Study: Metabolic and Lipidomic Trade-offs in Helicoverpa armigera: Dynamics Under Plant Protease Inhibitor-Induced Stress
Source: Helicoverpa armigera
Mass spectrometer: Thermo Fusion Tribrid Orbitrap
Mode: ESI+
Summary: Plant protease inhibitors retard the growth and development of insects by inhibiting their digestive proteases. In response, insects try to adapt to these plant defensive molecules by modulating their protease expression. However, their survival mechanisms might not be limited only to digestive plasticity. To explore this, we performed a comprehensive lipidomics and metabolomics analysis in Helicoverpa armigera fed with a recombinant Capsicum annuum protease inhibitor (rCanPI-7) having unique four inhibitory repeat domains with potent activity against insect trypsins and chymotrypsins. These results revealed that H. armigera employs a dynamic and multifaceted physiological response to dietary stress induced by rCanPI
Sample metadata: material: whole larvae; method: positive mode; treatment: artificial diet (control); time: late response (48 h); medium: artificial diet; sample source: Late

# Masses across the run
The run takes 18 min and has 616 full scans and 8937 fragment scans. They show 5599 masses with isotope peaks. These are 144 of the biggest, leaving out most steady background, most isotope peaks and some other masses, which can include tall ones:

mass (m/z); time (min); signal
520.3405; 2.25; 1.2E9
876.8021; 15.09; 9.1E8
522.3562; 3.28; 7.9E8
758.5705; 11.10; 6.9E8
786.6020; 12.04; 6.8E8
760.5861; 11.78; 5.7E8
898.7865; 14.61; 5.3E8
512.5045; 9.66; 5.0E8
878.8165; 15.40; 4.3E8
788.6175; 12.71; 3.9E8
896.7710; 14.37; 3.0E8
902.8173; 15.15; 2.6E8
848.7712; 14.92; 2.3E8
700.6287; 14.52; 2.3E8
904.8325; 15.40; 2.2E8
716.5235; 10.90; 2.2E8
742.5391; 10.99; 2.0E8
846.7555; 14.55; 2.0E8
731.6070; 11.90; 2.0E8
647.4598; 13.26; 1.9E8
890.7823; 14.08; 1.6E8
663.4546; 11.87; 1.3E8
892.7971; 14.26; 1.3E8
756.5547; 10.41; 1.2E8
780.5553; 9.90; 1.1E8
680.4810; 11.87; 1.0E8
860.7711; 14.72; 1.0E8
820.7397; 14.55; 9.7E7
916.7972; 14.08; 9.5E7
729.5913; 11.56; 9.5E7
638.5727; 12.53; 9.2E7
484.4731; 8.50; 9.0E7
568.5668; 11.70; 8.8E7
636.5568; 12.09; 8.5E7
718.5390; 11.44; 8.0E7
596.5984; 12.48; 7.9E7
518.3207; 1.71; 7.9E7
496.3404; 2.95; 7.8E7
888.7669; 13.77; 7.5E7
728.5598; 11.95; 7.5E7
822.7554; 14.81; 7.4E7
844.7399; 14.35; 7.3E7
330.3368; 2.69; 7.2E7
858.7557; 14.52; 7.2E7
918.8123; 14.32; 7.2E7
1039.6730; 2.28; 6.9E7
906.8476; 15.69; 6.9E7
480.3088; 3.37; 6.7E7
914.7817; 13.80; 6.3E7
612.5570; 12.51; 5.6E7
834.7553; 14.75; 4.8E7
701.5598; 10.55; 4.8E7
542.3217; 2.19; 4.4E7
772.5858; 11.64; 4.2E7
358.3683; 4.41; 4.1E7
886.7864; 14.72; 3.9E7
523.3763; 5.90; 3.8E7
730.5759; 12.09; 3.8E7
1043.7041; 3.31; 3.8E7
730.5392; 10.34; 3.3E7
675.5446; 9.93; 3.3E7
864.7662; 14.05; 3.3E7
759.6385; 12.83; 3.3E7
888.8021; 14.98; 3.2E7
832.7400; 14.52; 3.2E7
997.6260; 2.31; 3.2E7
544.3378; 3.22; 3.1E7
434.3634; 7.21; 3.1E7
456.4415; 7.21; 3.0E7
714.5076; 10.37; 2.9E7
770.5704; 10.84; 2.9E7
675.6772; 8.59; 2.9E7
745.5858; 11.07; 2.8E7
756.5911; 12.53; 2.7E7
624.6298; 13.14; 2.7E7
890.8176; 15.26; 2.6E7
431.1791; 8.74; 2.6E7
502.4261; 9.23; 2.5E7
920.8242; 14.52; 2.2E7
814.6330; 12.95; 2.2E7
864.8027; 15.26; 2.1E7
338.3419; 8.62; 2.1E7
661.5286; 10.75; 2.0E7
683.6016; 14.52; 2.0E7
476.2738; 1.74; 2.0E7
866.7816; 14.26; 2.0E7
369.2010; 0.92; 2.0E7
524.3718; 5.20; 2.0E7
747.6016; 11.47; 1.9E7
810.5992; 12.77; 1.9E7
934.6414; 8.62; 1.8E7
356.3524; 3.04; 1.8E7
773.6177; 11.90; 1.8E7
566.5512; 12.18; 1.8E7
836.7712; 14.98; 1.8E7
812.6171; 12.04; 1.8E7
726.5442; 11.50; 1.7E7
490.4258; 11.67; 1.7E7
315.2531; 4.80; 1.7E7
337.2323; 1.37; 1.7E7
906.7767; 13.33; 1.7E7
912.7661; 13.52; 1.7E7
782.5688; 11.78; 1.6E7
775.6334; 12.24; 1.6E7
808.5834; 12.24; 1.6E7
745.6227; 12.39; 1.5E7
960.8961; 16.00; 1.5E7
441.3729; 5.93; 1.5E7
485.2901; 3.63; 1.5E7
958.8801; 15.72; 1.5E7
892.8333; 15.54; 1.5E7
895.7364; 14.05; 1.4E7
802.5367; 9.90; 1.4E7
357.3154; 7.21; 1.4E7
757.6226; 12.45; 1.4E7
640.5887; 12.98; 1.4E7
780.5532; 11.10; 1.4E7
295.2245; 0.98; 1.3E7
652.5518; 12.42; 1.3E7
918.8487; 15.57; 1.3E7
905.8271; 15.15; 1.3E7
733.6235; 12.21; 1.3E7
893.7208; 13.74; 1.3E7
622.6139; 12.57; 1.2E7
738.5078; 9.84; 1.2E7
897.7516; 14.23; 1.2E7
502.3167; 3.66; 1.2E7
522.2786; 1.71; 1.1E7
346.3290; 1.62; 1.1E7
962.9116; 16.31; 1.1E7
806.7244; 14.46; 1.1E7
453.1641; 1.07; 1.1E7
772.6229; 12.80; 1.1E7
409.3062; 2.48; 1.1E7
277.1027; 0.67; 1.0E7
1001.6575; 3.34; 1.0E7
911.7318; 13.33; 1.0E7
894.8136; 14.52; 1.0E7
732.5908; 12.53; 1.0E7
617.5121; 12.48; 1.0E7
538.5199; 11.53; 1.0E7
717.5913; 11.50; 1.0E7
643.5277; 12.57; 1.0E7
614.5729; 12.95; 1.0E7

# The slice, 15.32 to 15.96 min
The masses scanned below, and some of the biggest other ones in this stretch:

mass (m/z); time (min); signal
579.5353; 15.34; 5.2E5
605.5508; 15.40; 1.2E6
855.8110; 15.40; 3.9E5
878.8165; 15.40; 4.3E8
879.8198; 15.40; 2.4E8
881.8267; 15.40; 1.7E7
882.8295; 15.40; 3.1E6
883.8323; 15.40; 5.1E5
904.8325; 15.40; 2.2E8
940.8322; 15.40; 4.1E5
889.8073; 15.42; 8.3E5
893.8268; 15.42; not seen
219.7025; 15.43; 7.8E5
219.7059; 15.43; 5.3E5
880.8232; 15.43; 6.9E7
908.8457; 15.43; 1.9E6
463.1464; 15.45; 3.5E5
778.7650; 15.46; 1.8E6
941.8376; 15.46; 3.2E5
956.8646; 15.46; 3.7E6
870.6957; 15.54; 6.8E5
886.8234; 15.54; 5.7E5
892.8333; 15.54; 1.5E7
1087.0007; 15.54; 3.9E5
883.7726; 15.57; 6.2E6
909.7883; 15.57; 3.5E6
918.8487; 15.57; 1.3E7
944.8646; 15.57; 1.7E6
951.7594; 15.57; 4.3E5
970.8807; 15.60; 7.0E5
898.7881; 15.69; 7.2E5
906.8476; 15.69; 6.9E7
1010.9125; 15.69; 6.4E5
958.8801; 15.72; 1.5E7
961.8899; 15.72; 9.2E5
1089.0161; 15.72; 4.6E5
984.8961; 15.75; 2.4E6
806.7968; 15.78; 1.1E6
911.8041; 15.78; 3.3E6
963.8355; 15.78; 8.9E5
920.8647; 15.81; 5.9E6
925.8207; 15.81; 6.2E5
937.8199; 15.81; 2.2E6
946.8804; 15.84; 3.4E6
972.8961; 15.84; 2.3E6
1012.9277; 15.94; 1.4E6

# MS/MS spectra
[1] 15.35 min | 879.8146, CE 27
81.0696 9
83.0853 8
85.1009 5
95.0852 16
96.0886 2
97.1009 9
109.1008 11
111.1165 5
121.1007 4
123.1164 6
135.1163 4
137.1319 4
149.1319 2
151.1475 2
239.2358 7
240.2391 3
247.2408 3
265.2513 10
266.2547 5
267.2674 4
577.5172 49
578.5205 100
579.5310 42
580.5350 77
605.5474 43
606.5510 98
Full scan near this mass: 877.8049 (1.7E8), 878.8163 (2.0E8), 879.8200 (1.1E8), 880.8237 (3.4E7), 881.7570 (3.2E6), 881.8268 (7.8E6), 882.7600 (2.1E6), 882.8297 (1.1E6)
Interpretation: Ion formula probably C54H107N2O6+. Another ion of the same compound would help confirm this.

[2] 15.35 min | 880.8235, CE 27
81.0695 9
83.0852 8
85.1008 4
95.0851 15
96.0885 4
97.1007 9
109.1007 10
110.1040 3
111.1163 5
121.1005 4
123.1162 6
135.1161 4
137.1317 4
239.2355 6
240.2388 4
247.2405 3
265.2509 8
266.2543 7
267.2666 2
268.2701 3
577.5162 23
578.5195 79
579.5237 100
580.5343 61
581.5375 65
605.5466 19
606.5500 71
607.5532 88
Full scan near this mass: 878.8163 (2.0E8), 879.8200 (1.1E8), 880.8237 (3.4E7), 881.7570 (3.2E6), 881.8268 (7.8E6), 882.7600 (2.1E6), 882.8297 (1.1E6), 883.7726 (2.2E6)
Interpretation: The ion is C55H108NO6+. What was isolated is the M+2 isotope of that ion.

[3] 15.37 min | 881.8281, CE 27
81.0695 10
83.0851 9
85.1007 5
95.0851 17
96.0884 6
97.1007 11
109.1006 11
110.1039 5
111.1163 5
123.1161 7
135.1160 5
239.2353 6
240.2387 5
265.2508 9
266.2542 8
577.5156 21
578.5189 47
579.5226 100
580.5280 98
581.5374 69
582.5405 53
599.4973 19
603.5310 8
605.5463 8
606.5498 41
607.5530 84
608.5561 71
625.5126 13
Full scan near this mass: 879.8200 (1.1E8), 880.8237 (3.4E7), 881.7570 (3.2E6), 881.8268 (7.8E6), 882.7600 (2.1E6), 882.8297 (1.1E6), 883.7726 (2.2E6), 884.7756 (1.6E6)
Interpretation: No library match. No confident formula. Low-mass fragments fit 123.1161 C9H15+, 111.1163 C8H15+, 109.1006 C8H13+, 97.1007 C7H13+, 95.0851 C7H11+, 85.1007 C6H13+, 83.0851 C6H11+, 81.0695 C6H9+.

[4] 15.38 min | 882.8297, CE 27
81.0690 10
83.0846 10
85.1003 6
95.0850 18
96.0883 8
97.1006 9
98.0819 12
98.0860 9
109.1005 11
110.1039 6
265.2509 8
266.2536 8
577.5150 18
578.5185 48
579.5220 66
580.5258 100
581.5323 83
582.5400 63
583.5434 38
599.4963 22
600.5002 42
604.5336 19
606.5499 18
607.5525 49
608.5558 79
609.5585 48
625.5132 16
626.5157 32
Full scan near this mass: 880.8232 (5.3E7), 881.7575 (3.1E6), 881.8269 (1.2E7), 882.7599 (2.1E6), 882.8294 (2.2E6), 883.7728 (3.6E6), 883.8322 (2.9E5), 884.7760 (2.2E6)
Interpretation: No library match. No confident formula. Low-mass fragments fit 109.1005 C8H13+, 97.1006 C7H13+, 95.0850 C7H11+, 85.1003 C6H13+, 83.0846 C6H11+, 81.0690 C6H9+.

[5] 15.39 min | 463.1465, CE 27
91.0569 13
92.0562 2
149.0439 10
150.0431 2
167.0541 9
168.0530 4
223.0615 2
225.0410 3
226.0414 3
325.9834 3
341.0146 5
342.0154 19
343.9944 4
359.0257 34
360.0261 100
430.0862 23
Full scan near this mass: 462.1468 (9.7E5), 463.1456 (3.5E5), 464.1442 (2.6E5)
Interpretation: Likely siloxane background ion. Confidence 0.95.

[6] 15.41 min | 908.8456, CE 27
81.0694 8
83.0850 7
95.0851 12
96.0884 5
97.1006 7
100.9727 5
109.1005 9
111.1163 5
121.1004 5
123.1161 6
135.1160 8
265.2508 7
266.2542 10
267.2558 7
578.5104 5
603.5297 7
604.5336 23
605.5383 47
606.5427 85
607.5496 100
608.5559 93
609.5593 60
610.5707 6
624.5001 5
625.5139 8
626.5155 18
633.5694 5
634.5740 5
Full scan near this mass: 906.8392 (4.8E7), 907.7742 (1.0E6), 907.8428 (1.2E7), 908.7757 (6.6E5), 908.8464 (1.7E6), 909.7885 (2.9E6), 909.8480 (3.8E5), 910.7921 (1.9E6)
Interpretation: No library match. No confident formula. Low-mass fragments fit 135.1160 C10H15+, 123.1161 C9H15+, 121.1004 C9H13+, 111.1163 C8H15+, 109.1005 C8H13+, 97.1006 C7H13+, 95.0851 C7H11+, 83.0850 C6H11+, 81.0694 C6H9+.

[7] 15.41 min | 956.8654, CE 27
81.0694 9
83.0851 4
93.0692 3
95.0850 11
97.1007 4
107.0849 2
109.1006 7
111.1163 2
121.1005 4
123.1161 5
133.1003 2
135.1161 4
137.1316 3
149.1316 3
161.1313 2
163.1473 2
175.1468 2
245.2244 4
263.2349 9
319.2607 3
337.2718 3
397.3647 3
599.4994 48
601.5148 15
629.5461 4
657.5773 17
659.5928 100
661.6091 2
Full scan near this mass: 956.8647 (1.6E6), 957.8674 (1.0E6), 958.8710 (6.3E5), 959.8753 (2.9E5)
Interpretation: triacylglycerol; TG 58:4; C61H110O6; [M+NH4]+. Sum composition; the individual chains are not resolved.
Peak formulas, by exact mass: 81.0694 = C6H9+ | 83.0851 = C6H11+ | 95.0850 = C7H11+ | 109.1006 = C8H13+ | 123.1161 = C9H15+ | 263.2349 = C18H31O+ | 599.4994 = C39H67O4+ | 601.5148 = C39H69O4+ | 657.5773 = C43H77O4+ | 659.5928 = C43H79O4+

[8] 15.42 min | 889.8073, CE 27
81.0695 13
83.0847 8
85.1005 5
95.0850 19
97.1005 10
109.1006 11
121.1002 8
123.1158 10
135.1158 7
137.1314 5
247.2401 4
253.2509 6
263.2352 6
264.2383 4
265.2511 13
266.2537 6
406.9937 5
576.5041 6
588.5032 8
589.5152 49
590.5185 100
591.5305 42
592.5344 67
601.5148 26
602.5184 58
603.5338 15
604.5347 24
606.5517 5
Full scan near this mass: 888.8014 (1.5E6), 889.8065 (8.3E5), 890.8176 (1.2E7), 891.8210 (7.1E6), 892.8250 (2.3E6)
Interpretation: The ion is C56H106NO6+. What was isolated is the M+1 isotope of that ion.

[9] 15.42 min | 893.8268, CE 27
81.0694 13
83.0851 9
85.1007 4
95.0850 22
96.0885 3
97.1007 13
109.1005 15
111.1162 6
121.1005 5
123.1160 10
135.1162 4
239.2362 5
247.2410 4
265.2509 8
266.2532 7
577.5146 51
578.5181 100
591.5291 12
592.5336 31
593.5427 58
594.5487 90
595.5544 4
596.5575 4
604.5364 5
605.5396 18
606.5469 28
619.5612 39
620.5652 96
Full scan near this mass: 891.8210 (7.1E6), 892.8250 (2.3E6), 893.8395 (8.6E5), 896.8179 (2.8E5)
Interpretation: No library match. No confident formula. Low-mass fragments fit 123.1160 C9H15+, 121.1005 C9H13+, 111.1162 C8H15+, 109.1005 C8H13+, 97.1007 C7H13+, 95.0850 C7H11+, 83.0851 C6H11+, 81.0694 C6H9+.

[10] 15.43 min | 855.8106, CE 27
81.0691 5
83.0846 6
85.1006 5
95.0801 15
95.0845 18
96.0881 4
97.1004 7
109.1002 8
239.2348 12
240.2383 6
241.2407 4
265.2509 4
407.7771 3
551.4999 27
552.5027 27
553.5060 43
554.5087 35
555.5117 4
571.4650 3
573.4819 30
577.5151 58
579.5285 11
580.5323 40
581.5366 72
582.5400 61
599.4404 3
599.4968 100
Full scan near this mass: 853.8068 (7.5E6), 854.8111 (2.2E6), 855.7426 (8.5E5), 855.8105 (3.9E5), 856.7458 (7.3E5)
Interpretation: Ion formula probably C52H107N2O6+. Another ion of the same compound would help confirm this. The spectrum may be mixed.

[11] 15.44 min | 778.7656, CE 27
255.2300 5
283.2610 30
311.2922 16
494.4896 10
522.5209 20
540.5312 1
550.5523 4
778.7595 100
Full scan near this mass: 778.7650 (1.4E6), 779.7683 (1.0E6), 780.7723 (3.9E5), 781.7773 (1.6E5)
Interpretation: Ion formula probably C50H100NO4+. Confidence 0.53.
Peak formulas, by exact mass: 255.2300 = C16H31O2+ | 283.2610 = C18H35O2+ | 311.2922 = C20H39O2+ | 494.4896 = C32H64NO2+ | 522.5209 = C34H68NO2+ | 550.5523 = C36H72NO2+ | 778.7595 = C50H100NO4+ precursor

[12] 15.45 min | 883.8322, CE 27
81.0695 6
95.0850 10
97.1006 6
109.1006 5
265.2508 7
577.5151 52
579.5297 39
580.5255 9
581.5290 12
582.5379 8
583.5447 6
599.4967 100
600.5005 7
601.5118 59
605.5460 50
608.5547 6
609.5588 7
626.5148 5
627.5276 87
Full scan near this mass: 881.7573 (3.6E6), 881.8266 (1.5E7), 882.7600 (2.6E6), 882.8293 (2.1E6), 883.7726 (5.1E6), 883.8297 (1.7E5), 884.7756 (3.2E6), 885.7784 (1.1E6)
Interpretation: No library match. No confident formula. Low-mass fragments fit 109.1006 C8H13+, 97.1006 C7H13+, 95.0850 C7H11+, 81.0695 C6H9+. The spectrum may be mixed.

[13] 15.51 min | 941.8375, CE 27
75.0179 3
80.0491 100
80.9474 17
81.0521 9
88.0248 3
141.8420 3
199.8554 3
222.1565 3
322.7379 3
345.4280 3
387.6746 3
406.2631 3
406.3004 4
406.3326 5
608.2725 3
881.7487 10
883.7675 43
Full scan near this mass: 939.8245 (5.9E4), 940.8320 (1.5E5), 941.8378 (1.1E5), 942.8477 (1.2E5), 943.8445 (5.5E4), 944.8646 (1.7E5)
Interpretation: Ion formula probably C60H110NO6+. What was isolated is the M+1 isotope of that ion. Confidence 0.73.

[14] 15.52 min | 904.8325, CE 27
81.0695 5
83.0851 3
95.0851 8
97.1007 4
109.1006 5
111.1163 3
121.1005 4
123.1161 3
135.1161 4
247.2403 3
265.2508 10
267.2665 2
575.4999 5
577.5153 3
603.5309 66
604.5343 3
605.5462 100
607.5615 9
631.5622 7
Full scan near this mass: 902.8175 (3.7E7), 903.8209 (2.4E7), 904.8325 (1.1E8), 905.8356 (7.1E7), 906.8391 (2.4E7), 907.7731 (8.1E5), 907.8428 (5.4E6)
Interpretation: Level 3: TG 54:2 | C57H106O6 | [M+NH4]+. Sum composition; the individual chains are not resolved.
Peak formulas, by exact mass: 81.0695 = C6H9+ | 95.0851 = C7H11+ | 97.1007 = C7H13+ | 109.1006 = C8H13+ | 265.2508 = C18H33O+ | 575.4999 = C37H67O4+ | 603.5309 = C39H71O4+ | 605.5462 = C39H73O4+ | 607.5615 = C39H75O4+ | 631.5622 = C41H75O4+

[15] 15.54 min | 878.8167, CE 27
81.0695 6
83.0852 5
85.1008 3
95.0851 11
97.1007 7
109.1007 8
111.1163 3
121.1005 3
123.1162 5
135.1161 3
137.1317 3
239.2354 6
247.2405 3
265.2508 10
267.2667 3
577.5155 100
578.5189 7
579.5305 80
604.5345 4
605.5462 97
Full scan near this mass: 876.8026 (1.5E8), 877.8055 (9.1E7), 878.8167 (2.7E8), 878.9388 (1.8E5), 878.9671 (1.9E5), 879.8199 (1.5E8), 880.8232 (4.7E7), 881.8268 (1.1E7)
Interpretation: triacylglycerol; TG 52:1; C55H104O6; [M+NH4]+. Only the total of carbons and double bonds is known.
Peak formulas, by exact mass: 81.0695 = C6H9+ | 83.0852 = C6H11+ | 95.0851 = C7H11+ | 97.1007 = C7H13+ | 109.1007 = C8H13+ | 123.1162 = C9H15+ | 239.2354 = C16H31O+ | 265.2508 = C18H33O+ | 577.5155 = C37H69O4+ | 579.5305 = C37H71O4+ | 605.5462 = C39H73O4+

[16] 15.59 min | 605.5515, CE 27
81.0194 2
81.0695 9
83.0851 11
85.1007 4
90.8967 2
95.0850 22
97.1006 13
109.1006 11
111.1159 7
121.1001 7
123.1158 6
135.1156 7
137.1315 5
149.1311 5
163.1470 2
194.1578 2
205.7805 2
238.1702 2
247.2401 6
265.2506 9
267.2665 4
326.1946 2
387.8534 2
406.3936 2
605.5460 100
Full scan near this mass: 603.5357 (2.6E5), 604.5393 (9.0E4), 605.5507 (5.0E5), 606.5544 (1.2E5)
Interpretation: C39H73O4+; most likely C39H74O5 as [M+H-H2O]+. No structure assigned. Confidence 0.91.
Peak formulas, by exact mass: 81.0695 = C6H9+ | 83.0851 = C6H11+ | 85.1007 = C6H13+ | 95.0850 = C7H11+ | 97.1006 = C7H13+ | 109.1006 = C8H13+ | 111.1159 = C8H15+ | 121.1001 = C9H13+ | 123.1158 = C9H15+ | 135.1156 = C10H15+ | 137.1315 = C10H17+ | 149.1311 = C11H17+ | 163.1470 = C12H19+ | 247.2401 = C18H31+ | 265.2506 = C18H33O+ | 267.2665 = C18H35O+ | 605.5460 = C39H73O4+ precursor

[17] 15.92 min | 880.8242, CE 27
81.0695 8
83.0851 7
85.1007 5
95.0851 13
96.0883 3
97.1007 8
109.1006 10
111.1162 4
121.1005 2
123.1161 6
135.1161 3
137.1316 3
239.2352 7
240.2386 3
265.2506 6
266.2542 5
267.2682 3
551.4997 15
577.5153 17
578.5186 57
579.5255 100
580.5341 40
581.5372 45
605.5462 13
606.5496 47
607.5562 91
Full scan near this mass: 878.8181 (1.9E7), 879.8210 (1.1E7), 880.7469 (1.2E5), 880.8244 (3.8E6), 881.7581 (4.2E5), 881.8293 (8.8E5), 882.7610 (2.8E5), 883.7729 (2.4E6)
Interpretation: The ion is C55H108NO6+. What was isolated is the M+2 isotope of that ion.

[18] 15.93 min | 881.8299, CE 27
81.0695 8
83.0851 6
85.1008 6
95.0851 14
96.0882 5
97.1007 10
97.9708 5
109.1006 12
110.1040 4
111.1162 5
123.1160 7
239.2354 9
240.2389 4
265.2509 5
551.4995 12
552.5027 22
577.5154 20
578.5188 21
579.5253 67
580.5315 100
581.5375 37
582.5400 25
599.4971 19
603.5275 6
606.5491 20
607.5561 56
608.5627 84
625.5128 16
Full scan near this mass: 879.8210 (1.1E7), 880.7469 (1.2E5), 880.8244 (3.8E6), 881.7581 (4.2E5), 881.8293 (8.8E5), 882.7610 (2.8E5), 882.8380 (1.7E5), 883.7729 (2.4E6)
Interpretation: The ion is C54H109N2O6+. Another ion of the same compound would help confirm this.

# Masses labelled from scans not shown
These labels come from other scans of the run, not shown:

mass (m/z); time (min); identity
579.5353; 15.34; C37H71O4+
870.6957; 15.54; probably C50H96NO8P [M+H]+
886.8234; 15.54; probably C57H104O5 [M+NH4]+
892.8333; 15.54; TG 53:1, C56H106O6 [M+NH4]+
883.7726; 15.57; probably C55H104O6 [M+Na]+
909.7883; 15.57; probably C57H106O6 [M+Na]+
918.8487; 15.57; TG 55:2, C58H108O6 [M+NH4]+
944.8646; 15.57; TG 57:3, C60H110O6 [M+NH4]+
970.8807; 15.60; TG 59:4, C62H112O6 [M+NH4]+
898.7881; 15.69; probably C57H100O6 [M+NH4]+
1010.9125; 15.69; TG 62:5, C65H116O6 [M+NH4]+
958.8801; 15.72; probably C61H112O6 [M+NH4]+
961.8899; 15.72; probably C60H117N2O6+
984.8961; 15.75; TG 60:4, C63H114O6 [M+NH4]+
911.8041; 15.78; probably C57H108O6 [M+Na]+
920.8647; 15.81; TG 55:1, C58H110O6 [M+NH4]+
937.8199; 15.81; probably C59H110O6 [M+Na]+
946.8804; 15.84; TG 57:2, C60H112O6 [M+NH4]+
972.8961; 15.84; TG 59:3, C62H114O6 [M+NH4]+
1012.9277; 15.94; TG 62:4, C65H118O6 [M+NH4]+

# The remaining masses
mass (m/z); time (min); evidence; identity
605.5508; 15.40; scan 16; probably C39H74O5 [M+H-H2O]+
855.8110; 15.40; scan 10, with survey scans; probably an isotope peak of 853.8063, and not the ion that its scan alone suggests
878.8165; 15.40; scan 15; TG 52:1, C55H104O6 [M+NH4]+
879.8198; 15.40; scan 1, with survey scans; probably an isotope peak of 878.8165, and not the ion that its scan alone suggests
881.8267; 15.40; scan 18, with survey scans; probably an isotope peak of 878.8165, and not the ion that its scan alone suggests
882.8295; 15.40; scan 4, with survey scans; probably an isotope peak of 878.8165
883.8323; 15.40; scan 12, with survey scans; probably an isotope peak of 878.8165
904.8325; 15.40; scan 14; TG 54:2, C57H106O6 [M+NH4]+
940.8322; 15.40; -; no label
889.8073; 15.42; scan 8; perhaps an isotope peak of C56H106NO6+
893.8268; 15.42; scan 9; no label
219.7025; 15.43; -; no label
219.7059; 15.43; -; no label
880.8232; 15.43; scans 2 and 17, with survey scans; probably an isotope peak of 878.8165
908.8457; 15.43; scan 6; no label
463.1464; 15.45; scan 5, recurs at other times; probably a siloxane background ion (perhaps background, or a peak's tail)
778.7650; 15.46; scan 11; tentatively C50H100NO4+
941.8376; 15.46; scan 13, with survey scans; probably an isotope peak of 940.8322
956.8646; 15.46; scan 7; TG 58:4, C61H110O6 [M+NH4]+
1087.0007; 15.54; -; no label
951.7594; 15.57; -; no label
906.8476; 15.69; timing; probably [M+NH4]+ of the molecule that gives 911.8041 (C57H108O6)
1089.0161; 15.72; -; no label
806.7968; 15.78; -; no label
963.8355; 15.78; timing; probably [M+Na]+ of the molecule that gives 958.8801 (C61H112O6)
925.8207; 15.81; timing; probably [M+Na]+ of the molecule that gives 920.8647 (TG 55:1)

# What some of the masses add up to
- At 15.72 min, 2 masses probably come from one molecule, C61H112O6: 958.8801 [M+NH4]+ and 963.8355 [M+Na]+.
- At 15.78 min, 2 masses probably come from one molecule, C57H108O6: 911.8041 [M+Na]+ and 906.8476 [M+NH4]+.
- At 15.81 min, 2 masses probably come from one molecule, TG 55:1 (C58H110O6): 920.8647 [M+NH4]+ and 925.8207 [M+Na]+.